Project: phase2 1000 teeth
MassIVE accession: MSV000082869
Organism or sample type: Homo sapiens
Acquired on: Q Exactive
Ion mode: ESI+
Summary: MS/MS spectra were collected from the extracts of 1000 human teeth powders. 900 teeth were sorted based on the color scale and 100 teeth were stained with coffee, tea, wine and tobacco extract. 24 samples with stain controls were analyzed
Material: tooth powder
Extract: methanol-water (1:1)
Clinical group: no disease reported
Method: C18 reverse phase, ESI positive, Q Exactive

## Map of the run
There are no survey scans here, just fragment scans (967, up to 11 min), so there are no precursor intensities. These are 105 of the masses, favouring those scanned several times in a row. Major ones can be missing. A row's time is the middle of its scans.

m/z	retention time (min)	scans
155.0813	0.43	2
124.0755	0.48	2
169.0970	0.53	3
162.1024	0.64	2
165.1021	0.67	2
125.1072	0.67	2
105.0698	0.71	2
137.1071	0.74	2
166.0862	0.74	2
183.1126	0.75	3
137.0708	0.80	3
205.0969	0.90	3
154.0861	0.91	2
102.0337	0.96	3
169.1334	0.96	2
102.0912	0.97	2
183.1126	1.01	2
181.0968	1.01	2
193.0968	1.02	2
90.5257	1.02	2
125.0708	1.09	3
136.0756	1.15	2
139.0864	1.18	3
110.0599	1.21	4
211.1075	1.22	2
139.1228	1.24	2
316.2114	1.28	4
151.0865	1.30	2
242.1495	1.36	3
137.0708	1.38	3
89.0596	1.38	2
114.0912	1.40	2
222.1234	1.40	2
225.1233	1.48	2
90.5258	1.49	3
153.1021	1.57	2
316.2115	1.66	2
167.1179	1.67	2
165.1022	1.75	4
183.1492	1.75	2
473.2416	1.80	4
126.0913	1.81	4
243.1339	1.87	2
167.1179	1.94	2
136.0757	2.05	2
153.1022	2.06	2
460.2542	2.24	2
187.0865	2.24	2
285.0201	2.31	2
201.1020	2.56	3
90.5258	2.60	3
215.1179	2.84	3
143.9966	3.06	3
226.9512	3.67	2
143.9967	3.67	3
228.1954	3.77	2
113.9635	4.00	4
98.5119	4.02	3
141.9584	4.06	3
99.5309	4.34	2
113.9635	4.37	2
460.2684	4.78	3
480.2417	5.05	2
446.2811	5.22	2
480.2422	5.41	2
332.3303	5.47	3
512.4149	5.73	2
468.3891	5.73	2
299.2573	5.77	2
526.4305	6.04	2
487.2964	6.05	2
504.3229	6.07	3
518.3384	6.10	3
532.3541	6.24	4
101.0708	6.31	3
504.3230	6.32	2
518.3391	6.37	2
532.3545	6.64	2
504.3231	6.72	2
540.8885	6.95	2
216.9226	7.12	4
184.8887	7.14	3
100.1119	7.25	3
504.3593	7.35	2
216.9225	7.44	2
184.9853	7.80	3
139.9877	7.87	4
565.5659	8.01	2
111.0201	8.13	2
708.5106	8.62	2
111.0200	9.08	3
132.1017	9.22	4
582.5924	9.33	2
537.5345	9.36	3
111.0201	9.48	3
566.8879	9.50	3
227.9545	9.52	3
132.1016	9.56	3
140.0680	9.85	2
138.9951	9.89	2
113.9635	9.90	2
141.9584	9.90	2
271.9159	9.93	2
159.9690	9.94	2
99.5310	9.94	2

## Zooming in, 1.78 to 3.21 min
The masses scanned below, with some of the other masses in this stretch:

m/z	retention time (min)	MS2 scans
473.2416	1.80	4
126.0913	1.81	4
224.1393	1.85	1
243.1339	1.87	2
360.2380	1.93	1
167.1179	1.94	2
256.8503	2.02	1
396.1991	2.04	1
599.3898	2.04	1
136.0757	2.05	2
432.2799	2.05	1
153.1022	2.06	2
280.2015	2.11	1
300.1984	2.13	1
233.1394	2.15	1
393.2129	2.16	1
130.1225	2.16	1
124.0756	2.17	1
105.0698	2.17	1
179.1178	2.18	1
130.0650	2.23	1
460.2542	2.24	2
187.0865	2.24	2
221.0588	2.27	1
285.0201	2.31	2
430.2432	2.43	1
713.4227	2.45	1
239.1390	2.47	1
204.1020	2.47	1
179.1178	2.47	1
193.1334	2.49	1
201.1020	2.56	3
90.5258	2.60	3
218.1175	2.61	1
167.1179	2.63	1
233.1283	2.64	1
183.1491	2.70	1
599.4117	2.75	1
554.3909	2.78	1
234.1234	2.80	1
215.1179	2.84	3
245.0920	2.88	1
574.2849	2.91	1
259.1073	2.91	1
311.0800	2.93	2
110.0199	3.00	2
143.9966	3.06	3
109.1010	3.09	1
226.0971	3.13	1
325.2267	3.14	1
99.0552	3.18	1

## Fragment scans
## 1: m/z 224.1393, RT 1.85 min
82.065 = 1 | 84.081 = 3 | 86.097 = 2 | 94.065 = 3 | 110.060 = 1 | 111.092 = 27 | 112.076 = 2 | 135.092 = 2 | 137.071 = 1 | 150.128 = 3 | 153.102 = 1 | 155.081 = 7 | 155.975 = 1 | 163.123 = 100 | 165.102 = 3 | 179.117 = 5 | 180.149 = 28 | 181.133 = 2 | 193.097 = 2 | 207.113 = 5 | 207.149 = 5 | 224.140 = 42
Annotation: Ion C11H18N3O2+, likely [M+H]+ of C11H17N3O2; structure open. This scan alone may not settle the call.
Assigned peaks: 111.092 C6H11N2+; 155.081 C7H11N2O2+ (C4H7N lost); 163.123 C10H15N2+ (CH3NO2 lost); 179.117 C10H15N2O+ (CH3NO lost); 180.149 C10H18N3+ (CO2 lost); 207.113 C11H15N2O2+ (NH3 lost); 224.140 C11H18N3O2+ (precursor)

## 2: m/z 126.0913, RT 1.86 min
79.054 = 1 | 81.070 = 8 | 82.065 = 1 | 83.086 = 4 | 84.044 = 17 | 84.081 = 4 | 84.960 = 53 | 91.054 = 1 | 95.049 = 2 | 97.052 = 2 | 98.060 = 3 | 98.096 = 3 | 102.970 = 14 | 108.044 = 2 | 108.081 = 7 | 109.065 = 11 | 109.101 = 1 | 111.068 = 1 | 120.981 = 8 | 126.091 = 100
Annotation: Ion formula C7H12NO+; adduct and structure open.

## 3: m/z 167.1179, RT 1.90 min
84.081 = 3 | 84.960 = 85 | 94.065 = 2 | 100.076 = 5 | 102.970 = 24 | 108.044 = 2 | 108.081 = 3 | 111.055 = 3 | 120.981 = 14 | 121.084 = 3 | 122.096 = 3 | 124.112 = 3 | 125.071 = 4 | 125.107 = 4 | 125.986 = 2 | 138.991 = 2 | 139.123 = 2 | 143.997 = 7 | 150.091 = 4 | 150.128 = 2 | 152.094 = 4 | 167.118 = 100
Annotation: Ion formula C9H15N2O+; adduct and structure open. This scan alone may not settle the call.

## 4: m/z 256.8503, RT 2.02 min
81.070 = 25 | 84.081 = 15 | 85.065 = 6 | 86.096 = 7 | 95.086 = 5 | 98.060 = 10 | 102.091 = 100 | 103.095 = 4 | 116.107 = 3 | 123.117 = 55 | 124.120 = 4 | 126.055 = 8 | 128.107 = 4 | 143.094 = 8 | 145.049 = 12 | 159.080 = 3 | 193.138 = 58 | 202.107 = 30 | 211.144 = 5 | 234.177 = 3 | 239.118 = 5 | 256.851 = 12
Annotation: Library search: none. No confident formula.

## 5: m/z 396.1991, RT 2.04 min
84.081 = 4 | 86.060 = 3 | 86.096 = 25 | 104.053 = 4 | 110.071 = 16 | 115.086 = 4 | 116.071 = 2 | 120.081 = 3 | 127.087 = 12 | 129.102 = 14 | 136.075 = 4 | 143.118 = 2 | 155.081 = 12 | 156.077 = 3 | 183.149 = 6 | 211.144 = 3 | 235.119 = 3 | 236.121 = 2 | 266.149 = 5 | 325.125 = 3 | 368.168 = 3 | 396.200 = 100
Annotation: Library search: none. No confident formula. Precursor loses C2H4 to 368.168. Fragments with one fitting formula: 155.081 C7H11N2O2+, 127.087 C6H11N2O+, 120.081 C8H10N+, 116.071 C5H10NO2+, 115.086 C5H11N2O+, 86.096 C5H12N+, 86.060 C4H8NO+, 84.081 C5H10N+. Commonly read as 86.096 (leucine or isoleucine immonium), though other structures fit.

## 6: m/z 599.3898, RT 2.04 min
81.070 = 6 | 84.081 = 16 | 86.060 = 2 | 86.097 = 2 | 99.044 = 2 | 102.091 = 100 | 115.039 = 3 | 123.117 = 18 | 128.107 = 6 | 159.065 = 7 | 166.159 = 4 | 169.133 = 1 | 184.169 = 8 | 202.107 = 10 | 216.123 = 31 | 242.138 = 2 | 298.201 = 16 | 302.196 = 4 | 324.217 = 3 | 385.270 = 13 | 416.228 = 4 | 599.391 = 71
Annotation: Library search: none. Tentative formulas, best first: C31H55N2O9+, score 0.30. Fragments with one fitting formula: 123.117 C9H15+, 102.091 C5H12NO+, 84.081 C5H10N+, 81.070 C6H9+. Commonly read as 84.081 (lysine or pipecolate immonium), though other structures fit.

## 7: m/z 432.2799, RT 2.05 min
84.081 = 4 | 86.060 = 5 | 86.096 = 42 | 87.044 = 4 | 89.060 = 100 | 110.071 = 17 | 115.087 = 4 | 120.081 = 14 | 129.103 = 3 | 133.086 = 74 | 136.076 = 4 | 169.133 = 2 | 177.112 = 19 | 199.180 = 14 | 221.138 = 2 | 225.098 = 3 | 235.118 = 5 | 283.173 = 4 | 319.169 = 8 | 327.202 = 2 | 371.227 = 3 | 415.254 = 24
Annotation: Ion formula probably C18H42NO10+.
Assigned peaks: 87.044 C4H7O2+; 89.060 C4H9O2+; 133.086 C6H13O3+; 177.112 C8H17O4+; 235.118 C10H19O6+; 415.254 C18H39O10+ (NH3 lost)

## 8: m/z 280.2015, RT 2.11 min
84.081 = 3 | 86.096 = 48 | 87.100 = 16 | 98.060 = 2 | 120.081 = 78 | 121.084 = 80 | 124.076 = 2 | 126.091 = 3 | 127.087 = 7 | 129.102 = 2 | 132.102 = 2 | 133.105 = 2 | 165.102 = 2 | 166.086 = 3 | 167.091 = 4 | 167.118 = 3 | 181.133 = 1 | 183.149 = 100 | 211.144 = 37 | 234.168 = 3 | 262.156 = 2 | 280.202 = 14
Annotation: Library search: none. Tentative formulas, best first: C15H26N3O2+, score 0.31. Fragments with one fitting formula: 127.087 C6H11N2O+, 120.081 C8H10N+, 86.096 C5H12N+. Commonly read as 120.081 (phenylalanine immonium), 86.096 (leucine or isoleucine immonium), though other structures fit.

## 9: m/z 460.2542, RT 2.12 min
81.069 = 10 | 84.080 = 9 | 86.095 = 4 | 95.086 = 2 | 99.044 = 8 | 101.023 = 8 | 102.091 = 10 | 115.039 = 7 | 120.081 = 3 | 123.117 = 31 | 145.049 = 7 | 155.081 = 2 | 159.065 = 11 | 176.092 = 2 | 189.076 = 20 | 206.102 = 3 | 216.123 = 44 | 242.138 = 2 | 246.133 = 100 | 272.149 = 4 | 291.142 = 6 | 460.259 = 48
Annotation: Ion C22H38NO9+, likely [M+H]+ of C22H37NO9; structure open.
Structure candidates for C22H37NO9 [M+H]+, most likely first: COC(=O)CCC(=O)OC1CC(C)(C)N(CCOC(=O)CCC(=O)OCCO)C(C)(C)C1 (in silico), p=0.20; something else, p=0.80
Assigned peaks: 81.069 C6H9+; 84.080 C5H10N+; 99.044 C5H7O2+; 101.023 C4H5O3+; 102.091 C5H12NO+; 115.039 C5H7O3+; 123.117 C9H15+; 145.049 C6H9O4+; 159.065 C7H11O4+; 189.076 C8H13O5+; 216.123 C10H18NO4+; 246.133 C11H20NO5+; 272.149 C13H22NO5+; 460.259 C22H38NO9+ (precursor)

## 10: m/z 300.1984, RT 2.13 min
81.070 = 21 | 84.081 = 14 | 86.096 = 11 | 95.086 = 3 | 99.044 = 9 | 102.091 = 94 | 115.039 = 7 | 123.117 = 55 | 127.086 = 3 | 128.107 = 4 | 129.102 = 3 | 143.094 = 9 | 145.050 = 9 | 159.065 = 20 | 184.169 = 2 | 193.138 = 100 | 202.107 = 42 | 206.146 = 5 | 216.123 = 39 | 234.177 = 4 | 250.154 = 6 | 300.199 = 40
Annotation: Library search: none. No confident formula. Fragments with one fitting formula: 123.117 C9H15+, 102.091 C5H12NO+, 86.096 C5H12N+, 84.081 C5H10N+, 81.070 C6H9+.

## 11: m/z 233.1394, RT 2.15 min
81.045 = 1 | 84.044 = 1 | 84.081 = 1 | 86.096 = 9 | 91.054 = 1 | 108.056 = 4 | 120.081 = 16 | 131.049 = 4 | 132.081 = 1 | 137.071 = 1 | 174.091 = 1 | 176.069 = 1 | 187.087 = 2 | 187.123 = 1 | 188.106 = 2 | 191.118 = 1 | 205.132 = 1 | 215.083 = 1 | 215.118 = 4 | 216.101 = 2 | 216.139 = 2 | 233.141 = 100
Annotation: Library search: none. Tentative formulas, best first: C12H17N4O+, score 0.58. Assuming C12H17N4O+: fragments: 191.118 C11H15N2O+, 187.087 C11H11N2O+, 174.091 C11H12NO+, 137.071 C7H9N2O+, 132.081 C9H10N+, 131.049 C9H7O+, 120.081 C8H10N+, 108.056 C5H6N3+, 91.054 C7H7+, 86.096 C5H12N+, 84.081 C5H10N+, 84.044 C4H6NO+, 81.045 C4H5N2+.

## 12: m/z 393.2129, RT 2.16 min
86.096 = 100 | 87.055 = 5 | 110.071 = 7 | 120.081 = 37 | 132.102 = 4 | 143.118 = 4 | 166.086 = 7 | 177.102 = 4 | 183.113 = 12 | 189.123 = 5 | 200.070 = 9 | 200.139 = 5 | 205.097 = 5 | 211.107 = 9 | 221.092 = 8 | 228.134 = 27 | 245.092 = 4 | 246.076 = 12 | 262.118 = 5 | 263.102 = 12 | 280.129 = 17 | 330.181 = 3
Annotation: Tentatively Leu-Asn-Phe, CC(C)CC(N)C(=O)NC(CC(N)=O)C(=O)NC(Cc1ccccc1)C(=O)O or a related isomer (C19H28N4O5, [M+H]+). Class: Polypeptides.
Structure candidates for C19H28N4O5 [M+H]+, most likely first: Leu-Asn-Phe, CC(C)CC(N)C(=O)NC(CC(N)=O)C(=O)NC(Cc1ccccc1)C(=O)O, p=0.30; Ile-Asn-Phe, CCC(C)C(N)C(=O)NC(CC(N)=O)C(=O)NC(Cc1ccccc1)C(=O)O, p=0.10; something else, p=0.60
Assigned peaks: 86.096 C5H12N+; 87.055 C3H7N2O+; 110.071 C5H8N3+; 120.081 C8H10N+; 166.086 C9H12NO2+; 183.113 C9H15N2O2+; 189.123 C8H17N2O3+; 200.070 C12H10NO2+; 200.139 C9H18N3O2+; 205.097 C11H13N2O2+; 211.107 C10H15N2O3+; 221.092 C11H13N2O3+; 228.134 C10H18N3O3+; 246.076 C13H12NO4+; 262.118 C13H16N3O3+; 263.102 C13H15N2O4+; 280.129 C13H18N3O4+

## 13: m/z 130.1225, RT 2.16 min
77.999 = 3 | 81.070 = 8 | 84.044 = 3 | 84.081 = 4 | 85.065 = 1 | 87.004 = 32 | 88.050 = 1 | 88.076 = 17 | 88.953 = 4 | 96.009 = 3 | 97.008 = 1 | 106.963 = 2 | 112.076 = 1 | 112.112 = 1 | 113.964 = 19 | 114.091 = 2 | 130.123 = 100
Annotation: Ion C7H16NO+, likely [M+H]+ of C7H15NO; structure open.

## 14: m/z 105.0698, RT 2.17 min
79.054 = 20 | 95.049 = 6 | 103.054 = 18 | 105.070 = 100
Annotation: Ion formula C8H9+; adduct and structure open. Possibly formed in the source.

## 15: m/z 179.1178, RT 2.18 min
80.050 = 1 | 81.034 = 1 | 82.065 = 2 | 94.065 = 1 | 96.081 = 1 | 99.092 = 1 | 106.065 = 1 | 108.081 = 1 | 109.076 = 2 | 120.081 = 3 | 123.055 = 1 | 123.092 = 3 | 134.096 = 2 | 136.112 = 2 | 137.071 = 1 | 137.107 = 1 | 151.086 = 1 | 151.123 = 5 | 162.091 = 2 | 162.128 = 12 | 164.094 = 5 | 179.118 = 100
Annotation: Ion formula C10H15N2O+; adduct and structure open.
Assigned peaks: 80.050 C5H6N+ (C5H9NO lost); 81.034 C5H5O+ (C5H10N2 lost); 82.065 C5H8N+ (C5H7NO lost); 94.065 C6H8N+ (C4H7NO lost); 96.081 C6H10N+ (C4H5NO lost); 99.092 C5H11N2+ (C5H4O lost); 106.065 C7H8N+ (C3H7NO lost); 108.081 C7H10N+ (C3H5NO lost); 109.076 C6H9N2+ (C4H6O lost); 120.081 C8H10N+ (C2H5NO lost); 123.055 C6H7N2O+ (C4H8 lost); 123.092 C7H11N2+ (C3H4O lost); 134.096 C9H12N+ (CH3NO lost); 136.112 C9H14N+ (HNCO lost); 137.071 C7H9N2O+ (C3H6 lost); 137.107 C8H13N2+ (C2H2O lost); 151.086 C8H11N2O+ (C2H4 lost); 151.123 C9H15N2+ (CO lost); 162.091 C10H12NO+ (NH3 lost); 164.094 C9H12N2O+•; 179.118 C10H15N2O+ (precursor)

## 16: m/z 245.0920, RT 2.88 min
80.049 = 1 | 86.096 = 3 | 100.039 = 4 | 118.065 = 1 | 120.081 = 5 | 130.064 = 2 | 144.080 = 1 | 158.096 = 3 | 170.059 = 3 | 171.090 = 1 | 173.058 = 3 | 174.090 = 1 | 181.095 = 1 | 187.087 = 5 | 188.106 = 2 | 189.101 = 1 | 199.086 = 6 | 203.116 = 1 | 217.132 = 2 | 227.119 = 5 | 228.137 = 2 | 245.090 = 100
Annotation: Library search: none. Tentative formulas, best first: C13H13N2O3+, score 0.92. The first would be C13H12N2O3 as [M+H]+. Assuming C13H13N2O3+: peaks explained: 199.086 C12H11N2O+, 189.101 C11H13N2O+, 187.087 C11H11N2O+, 170.059 C11H8NO+, 158.096 C11H12N+, 144.080 C10H10N+, 130.064 C9H8N+, 120.081 C8H10N+, 118.065 C8H8N+, 100.039 C4H6NO2+, 80.049 C5H6N+. Precursor loses CH2O2 to 199.086.

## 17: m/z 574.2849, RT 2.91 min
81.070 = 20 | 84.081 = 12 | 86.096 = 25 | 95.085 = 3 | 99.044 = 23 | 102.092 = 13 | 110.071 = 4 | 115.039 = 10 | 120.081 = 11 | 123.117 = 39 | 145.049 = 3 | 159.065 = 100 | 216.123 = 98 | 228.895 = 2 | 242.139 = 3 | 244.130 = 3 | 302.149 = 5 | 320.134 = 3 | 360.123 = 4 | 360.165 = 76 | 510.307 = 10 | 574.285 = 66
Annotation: Ion formula probably C27H44NO12+.
Assigned peaks: 81.070 C6H9+; 84.081 C5H10N+; 86.096 C5H12N+; 99.044 C5H7O2+; 102.092 C5H12NO+; 115.039 C5H7O3+; 120.081 C8H10N+; 123.117 C9H15+; 159.065 C7H11O4+; 216.123 C10H18NO4+; 360.165 C16H26NO8+; 574.285 C27H44NO12+ (precursor)

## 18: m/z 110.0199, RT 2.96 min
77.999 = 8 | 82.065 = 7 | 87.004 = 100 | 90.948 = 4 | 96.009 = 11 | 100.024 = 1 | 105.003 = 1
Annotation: Likely inorganic or metal-containing ion.

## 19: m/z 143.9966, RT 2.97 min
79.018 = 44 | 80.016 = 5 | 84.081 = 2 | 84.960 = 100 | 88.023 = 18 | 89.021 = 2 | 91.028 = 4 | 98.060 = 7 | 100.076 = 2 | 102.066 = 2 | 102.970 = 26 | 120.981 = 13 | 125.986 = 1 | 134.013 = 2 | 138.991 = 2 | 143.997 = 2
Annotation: Likely calcium adduct ion: CaC3H6NO3+.

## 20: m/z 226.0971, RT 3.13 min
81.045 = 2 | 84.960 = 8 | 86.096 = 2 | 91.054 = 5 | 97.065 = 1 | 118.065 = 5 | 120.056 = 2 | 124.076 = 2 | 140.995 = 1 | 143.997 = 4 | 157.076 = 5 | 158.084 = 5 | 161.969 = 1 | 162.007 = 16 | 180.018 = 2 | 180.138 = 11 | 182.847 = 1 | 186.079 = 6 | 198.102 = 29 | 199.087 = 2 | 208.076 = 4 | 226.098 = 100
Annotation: Ion C13H12N3O+, likely [M+H]+ of C13H11N3O; structure open.
Assigned peaks: 81.045 C4H5N2+; 91.054 C7H7+; 118.065 C8H8N+; 120.056 C6H6N3+; 157.076 C10H9N2+ (C3H3NO lost); 158.084 C10H10N2+•; 186.079 C11H10N2O+•; 198.102 C12H12N3+ (CO lost); 199.087 C12H11N2O+ (HCN lost); 226.098 C13H12N3O+ (precursor)

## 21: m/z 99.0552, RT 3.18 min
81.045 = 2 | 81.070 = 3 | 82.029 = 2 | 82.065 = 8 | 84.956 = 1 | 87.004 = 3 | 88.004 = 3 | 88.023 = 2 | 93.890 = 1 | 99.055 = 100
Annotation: Ion C4H7N2O+, likely [M+H]+ of C4H6N2O; structure open.

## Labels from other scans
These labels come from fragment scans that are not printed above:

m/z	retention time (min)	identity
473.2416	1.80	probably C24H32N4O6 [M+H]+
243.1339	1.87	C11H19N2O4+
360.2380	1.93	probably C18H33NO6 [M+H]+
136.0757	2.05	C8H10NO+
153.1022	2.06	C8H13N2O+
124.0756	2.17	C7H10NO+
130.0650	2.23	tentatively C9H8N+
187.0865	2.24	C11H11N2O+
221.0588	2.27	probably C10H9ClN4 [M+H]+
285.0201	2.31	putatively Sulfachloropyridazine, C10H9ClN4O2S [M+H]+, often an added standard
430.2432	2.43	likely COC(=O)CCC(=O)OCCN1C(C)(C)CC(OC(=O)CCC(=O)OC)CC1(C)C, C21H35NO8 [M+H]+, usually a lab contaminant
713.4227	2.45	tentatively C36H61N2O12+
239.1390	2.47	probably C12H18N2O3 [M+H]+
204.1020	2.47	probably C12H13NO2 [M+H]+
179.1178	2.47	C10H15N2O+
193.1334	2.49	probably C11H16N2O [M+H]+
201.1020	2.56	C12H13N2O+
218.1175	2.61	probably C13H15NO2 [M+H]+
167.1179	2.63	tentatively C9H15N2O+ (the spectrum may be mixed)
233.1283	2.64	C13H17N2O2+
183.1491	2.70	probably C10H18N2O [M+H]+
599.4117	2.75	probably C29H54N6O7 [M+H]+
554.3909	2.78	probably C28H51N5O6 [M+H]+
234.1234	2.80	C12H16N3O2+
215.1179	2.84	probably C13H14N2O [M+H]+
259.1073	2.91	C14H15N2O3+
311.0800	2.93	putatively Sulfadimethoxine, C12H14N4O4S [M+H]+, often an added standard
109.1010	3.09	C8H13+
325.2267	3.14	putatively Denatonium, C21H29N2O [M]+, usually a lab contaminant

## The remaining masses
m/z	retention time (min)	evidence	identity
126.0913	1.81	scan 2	probably C7H12NO+
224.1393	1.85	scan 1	probably C11H17N3O2 [M+H]+
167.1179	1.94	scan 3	probably C9H15N2O+
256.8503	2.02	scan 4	unassigned
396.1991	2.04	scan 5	unassigned
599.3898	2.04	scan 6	unassigned
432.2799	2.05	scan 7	tentatively C18H42NO10+
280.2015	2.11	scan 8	unassigned
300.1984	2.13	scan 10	unassigned
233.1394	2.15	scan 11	unassigned
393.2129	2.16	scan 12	tentatively Leu-Asn-Phe or an isomer, C19H28N4O5 [M+H]+
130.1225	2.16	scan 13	probably C7H15NO [M+H]+
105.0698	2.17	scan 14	probably C8H9+
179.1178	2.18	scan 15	C10H15N2O+
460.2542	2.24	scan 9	probably C22H37NO9 [M+H]+
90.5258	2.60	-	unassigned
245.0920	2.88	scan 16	unassigned
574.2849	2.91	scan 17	tentatively C27H44NO12+
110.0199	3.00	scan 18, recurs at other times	probably an inorganic or metal-containing ion (perhaps background, or a peak's tail)
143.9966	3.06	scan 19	probably a calcium adduct ion
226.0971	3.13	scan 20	probably C13H11N3O [M+H]+
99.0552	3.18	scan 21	probably C4H6N2O [M+H]+